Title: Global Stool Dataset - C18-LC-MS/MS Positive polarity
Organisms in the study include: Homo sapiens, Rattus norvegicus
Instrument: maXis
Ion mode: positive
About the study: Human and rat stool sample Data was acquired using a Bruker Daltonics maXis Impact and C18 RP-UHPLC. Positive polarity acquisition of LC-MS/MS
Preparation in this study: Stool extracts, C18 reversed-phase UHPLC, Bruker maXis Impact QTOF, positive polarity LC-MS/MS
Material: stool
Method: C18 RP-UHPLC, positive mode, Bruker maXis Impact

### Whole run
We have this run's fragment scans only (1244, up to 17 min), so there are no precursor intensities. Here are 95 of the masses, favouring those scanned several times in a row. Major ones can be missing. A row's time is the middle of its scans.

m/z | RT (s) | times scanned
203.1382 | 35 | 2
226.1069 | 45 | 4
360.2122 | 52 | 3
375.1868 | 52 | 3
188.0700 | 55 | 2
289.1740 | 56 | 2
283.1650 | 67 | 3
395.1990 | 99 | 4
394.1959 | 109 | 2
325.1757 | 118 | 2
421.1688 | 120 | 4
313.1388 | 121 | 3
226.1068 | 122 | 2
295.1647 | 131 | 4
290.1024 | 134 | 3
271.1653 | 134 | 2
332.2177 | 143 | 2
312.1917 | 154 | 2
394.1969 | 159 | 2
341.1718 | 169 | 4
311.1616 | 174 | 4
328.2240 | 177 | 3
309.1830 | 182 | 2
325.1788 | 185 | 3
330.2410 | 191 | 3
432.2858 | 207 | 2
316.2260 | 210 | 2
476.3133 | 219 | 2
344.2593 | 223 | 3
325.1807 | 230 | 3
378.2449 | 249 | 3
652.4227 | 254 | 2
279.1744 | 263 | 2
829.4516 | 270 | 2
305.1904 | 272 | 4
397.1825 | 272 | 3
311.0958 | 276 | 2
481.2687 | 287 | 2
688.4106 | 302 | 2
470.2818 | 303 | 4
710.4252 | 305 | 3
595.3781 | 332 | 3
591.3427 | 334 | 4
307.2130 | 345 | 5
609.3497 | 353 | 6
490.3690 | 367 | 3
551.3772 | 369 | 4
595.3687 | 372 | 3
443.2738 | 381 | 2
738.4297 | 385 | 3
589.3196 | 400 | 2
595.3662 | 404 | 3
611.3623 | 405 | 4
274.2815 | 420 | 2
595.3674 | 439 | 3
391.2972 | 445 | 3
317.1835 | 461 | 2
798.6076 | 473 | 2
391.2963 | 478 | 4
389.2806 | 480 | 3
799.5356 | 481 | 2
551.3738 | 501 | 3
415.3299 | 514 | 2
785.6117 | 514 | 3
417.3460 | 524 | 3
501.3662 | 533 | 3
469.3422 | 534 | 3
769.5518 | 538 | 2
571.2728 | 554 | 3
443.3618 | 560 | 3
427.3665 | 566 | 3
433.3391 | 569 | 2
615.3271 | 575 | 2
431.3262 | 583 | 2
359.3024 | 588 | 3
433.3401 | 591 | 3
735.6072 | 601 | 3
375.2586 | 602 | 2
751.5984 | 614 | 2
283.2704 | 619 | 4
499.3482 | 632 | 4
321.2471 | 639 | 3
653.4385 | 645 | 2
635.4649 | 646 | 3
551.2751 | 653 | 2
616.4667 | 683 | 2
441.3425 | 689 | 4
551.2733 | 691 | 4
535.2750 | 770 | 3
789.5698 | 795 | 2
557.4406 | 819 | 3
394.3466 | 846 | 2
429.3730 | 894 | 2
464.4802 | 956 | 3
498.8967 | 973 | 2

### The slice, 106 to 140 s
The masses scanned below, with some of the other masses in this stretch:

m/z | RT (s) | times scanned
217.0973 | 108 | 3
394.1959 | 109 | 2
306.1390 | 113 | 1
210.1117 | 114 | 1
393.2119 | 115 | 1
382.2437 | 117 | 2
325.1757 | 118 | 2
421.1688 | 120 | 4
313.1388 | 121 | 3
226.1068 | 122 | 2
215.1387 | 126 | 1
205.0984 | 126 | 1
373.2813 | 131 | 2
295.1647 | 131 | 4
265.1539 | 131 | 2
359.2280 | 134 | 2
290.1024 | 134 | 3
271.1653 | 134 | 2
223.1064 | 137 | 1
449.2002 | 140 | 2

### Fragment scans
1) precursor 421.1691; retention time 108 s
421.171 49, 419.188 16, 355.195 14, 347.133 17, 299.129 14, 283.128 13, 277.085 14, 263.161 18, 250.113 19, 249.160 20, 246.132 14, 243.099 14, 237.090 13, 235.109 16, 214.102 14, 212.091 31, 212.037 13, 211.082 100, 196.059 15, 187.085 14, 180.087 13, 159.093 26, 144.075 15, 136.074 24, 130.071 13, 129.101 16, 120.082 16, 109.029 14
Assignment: By mass alone: 109.029 C6H5O2+. No formula scored well. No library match.

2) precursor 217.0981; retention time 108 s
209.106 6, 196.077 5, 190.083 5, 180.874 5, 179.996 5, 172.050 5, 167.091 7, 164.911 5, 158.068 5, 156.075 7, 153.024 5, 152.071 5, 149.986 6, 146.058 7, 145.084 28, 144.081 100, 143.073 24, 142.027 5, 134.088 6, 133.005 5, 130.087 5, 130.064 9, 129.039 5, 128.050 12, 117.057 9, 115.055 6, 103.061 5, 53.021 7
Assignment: C12H13N2O2+; most likely C12H12N2O2 as [M+H]+. No structure assigned. Estimated probability 0.87. Class: Indoles and derivatives.
Fragment ions: 152.071 C8H10NO2+ (loss of C4H3N) | 146.058 C9H8NO+ (loss of C3H5NO) | 144.081 C10H10N+ (loss of C2H3NO2) | 130.064 C9H8N+ (loss of C3H5NO2) | 128.050 C9H6N+ (loss of C3H7NO2) | 115.055 C9H7+

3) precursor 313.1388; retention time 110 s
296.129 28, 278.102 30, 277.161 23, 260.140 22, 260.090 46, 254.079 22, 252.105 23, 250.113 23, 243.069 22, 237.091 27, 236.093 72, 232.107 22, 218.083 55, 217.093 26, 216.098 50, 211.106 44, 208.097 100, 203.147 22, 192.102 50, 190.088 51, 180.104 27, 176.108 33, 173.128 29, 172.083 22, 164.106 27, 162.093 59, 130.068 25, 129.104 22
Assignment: Tentative composition C14H21N2O6+. Estimated probability 0.76.
Fragment ions: 278.102 C14H16NO5+ (loss of H2O + NH3) | 260.090 C14H14NO4+ (loss of 2 H2O + NH3) | 236.093 C12H14NO4+ (loss of C2H7NO2) | 211.106 C10H15N2O3+ | 208.097 C11H14NO3+ | 192.102 C11H14NO2+ | 173.128 C8H17N2O2+ | 164.106 C10H14NO+

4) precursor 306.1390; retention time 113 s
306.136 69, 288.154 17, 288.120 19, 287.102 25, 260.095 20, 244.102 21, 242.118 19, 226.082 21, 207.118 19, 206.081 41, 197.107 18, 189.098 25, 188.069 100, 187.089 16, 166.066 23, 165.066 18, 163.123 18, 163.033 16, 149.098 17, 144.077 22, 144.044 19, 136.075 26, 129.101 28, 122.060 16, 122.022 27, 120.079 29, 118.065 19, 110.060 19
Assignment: Mass differences fit C2H6O to 260.095. By mass alone: 118.065 C8H8N+. No formula scored well. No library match.

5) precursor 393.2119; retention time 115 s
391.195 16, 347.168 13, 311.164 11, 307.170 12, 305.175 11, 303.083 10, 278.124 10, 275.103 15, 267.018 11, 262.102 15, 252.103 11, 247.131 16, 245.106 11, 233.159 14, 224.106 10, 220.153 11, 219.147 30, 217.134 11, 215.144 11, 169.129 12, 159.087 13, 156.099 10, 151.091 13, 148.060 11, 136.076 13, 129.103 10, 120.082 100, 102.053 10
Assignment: Mass differences fit C2H6O to 347.168. By mass alone: 136.076 C8H10NO+, 129.103 C6H13N2O+, 120.082 C8H10N+. No formula scored well. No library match.

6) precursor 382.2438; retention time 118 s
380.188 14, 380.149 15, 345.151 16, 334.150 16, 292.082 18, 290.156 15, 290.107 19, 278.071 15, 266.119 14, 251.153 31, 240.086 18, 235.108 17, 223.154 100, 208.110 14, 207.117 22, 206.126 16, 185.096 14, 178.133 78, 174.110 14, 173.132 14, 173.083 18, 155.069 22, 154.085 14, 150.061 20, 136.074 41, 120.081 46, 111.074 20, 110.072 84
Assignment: Tentative composition C18H32N5O4+. A better scan would help confirm this. Estimated probability 0.70.
Chance of each structure for C18H31N5O4 [M+H]+: 10% CCC(C)C(NC(=O)C(NC(=O)C(N)Cc1cnc[nH]1)C(C)CC)C(=O)O | 8% CC(C)CC(NC(=O)C(CC(C)C)NC(=O)C(N)Cc1cnc[nH]1)C(=O)O | 7% CC(C)CC(N)C(=O)NC(Cc1cnc[nH]1)C(=O)NC(CC(C)C)C(=O)O | 7% CCC(C)C(NC(=O)C(N)Cc1cnc[nH]1)C(=O)NC(CC(C)C)C(=O)O | 6% CCC(C)C(NC(=O)C(Cc1cnc[nH]1)NC(=O)C(N)CC(C)C)C(=O)O | 62% not listed
Fragment ions: 251.153 C17H19N2+ | 235.108 C12H15N2O3+ | 223.154 C11H19N4O+ | 208.110 C15H14N+ | 185.096 C13H13O+ | 178.133 C10H16N3+ | 173.132 C13H17+ | 155.069 C8H11O3+ | 136.074 C8H10NO+ | 120.081 C8H10N+ | 110.072 C5H8N3+

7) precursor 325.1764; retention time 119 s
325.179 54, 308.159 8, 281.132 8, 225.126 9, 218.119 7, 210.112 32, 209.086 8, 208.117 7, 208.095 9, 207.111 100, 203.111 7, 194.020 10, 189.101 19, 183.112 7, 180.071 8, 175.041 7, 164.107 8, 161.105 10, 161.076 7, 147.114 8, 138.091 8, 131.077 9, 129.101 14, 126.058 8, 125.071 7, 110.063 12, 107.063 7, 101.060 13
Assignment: By mass alone: 101.060 C5H9O2+. Formula candidates: C16H25N2O5+, score 0.10. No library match.

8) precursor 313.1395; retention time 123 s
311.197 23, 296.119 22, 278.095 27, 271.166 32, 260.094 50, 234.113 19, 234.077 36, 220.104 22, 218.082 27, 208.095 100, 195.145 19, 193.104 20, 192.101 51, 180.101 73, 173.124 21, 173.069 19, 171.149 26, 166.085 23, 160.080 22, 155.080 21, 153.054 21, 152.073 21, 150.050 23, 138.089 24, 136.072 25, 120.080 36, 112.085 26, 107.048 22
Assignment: Formula candidates: C14H21N2O6+, score 0.18. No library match.

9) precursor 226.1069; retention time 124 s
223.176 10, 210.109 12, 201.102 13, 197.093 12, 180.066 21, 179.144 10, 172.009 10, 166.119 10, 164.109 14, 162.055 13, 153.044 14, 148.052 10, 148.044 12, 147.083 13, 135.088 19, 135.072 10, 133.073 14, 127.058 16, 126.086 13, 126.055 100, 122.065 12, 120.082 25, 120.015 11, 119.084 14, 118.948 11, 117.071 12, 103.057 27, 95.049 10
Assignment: Tentative composition C11H16NO4+. Estimated probability 0.62.
Fragment ions: 180.066 C9H10NO3+ (loss of C2H6O) | 162.055 C9H8NO2+ | 126.055 C6H8NO2+ | 120.082 C8H10N+ | 119.084 C9H11+ | 117.071 C9H9+ | 95.049 C6H7O+

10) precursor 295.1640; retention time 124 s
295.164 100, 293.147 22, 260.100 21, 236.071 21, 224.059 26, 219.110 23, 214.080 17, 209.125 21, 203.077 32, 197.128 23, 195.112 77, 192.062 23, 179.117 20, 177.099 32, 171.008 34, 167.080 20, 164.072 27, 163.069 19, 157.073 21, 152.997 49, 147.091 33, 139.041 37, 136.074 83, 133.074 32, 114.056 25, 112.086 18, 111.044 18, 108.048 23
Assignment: Tentative composition C15H23N2O4+. A better scan would help confirm this.

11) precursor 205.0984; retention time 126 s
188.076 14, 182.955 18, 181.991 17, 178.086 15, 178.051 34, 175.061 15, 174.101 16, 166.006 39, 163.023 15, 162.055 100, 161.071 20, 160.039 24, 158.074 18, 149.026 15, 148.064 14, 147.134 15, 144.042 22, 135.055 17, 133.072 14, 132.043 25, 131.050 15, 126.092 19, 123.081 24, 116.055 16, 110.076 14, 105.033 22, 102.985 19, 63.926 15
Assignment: Tentative composition C11H13N2O2+. A better scan would help confirm this. Some main peaks are unassigned, so the spectrum may be mixed.

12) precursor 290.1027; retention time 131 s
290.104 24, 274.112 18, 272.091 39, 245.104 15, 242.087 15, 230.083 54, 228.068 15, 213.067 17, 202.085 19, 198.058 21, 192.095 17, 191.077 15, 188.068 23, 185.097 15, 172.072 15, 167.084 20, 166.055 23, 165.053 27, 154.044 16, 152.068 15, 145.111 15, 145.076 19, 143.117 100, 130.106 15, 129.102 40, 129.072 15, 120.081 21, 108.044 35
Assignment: Tentative composition C15H16NO5+. A better scan would help confirm this.

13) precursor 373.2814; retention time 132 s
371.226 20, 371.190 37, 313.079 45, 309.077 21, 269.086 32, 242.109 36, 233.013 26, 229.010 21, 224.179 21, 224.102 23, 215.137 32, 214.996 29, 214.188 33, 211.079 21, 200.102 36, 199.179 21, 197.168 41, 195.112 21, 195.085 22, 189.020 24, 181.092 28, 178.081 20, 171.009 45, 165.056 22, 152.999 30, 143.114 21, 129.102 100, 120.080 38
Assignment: Composition C18H37N4O4+; not identified further. A better scan would help confirm this.

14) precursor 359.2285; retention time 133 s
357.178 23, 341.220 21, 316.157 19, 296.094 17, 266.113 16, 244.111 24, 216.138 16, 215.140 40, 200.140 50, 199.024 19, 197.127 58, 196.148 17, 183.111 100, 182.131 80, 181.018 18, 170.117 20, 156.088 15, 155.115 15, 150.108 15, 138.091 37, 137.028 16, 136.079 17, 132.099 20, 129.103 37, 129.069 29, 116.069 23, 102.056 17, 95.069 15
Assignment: By mass alone: 129.069 C10H9+, 116.069 C5H10NO2+. Formula candidates: C16H31N4O5+, score 0.27. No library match.

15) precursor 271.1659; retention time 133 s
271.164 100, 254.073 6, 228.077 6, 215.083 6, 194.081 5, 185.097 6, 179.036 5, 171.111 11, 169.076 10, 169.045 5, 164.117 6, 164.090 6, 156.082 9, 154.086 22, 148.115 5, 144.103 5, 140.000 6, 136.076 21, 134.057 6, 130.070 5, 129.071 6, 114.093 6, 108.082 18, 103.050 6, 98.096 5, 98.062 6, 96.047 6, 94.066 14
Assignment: Tentative composition C13H23N2O4+. A better scan would help confirm this.

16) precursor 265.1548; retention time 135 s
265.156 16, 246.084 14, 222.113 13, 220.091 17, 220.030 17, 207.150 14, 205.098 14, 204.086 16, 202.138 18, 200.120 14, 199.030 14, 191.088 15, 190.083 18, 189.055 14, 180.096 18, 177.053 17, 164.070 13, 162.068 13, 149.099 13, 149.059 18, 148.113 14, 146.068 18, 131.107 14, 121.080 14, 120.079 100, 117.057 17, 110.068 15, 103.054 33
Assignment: Tentative composition C14H21N2O3+.

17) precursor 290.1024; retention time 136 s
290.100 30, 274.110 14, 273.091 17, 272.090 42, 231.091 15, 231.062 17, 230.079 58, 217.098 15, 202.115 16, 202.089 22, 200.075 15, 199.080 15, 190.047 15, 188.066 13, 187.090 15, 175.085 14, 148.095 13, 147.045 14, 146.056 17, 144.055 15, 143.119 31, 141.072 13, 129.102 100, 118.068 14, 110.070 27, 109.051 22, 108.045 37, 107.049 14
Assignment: Tentative composition C15H16NO5+. A better scan would help confirm this. Some main peaks are unassigned, so the spectrum may be mixed.

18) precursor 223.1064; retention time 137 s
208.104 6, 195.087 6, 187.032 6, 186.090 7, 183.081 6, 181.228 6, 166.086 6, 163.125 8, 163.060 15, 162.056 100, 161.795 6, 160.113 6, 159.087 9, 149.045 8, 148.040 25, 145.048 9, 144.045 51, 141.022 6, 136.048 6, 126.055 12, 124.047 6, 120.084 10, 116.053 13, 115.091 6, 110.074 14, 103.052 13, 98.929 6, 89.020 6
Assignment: Formula candidates: C11H15N2O3+, score 0.29. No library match.

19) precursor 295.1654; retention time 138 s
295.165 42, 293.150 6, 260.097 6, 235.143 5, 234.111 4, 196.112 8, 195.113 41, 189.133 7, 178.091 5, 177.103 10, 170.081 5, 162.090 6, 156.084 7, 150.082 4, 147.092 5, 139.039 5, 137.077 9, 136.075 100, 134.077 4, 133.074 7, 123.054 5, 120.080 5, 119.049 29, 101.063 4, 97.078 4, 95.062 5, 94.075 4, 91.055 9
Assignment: C15H23N2O4+; most likely C15H22N2O4 as [M+H]+. No structure assigned. Estimated probability 0.84. Class: Carboxylic acids and derivatives.
Chance of each structure for C15H22N2O4 [M+H]+: 6% 2-(6-aminohexanoylamino)-3-(4-hydroxyphenyl)propanoic acid, NCCCCCC(=O)NC(Cc1ccc(O)cc1)C(=O)O | 6% H-Tyr-Ile-OH, CCC(C)C(NC(=O)C(N)Cc1ccc(O)cc1)C(=O)O | 3% Ile-Tyr, CCC(C)C(N)C(=O)NC(Cc1ccc(O)cc1)C(=O)O | 85% not listed
Fragment ions: 295.165 C15H23N2O4+ precursor | 235.143 C13H19N2O2+ (loss of C2H4O2) | 234.111 C13H16NO3+ (loss of C2H7NO) | 196.112 C14H14N+ | 195.113 C10H15N2O2+ | 177.103 C10H13N2O+ | 170.081 C8H12NO3+ | 162.090 C10H12NO+ | 147.092 C9H11N2+ | 139.039 C7H7O3+ | 136.075 C8H10NO+ | 123.054 C6H7N2O+ | 120.080 C8H10N+ | 119.049 C8H7O+ | 91.055 C7H7+

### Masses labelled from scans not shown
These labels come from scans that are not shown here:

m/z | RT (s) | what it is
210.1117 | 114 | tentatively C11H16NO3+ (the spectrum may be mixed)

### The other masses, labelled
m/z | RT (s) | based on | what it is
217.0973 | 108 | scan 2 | probably C12H12N2O2 [M+H]+
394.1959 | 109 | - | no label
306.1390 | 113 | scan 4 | no label
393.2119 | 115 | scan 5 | no label
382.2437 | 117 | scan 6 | tentatively C18H32N5O4+
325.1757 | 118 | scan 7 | no label
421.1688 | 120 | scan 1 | no label
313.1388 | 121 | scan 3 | tentatively C14H21N2O6+
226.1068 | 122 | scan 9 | tentatively C11H16NO4+
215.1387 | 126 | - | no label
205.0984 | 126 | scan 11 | tentatively C11H13N2O2+ (the spectrum may be mixed)
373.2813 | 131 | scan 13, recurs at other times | probably C18H37N4O4+ (perhaps background, or a peak's tail)
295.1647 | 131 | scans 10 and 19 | probably C15H22N2O4 [M+H]+
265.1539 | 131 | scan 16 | tentatively C14H21N2O3+
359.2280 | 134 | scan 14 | no label
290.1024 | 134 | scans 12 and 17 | tentatively C15H16NO5+
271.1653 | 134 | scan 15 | tentatively C13H23N2O4+
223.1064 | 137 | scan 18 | no label
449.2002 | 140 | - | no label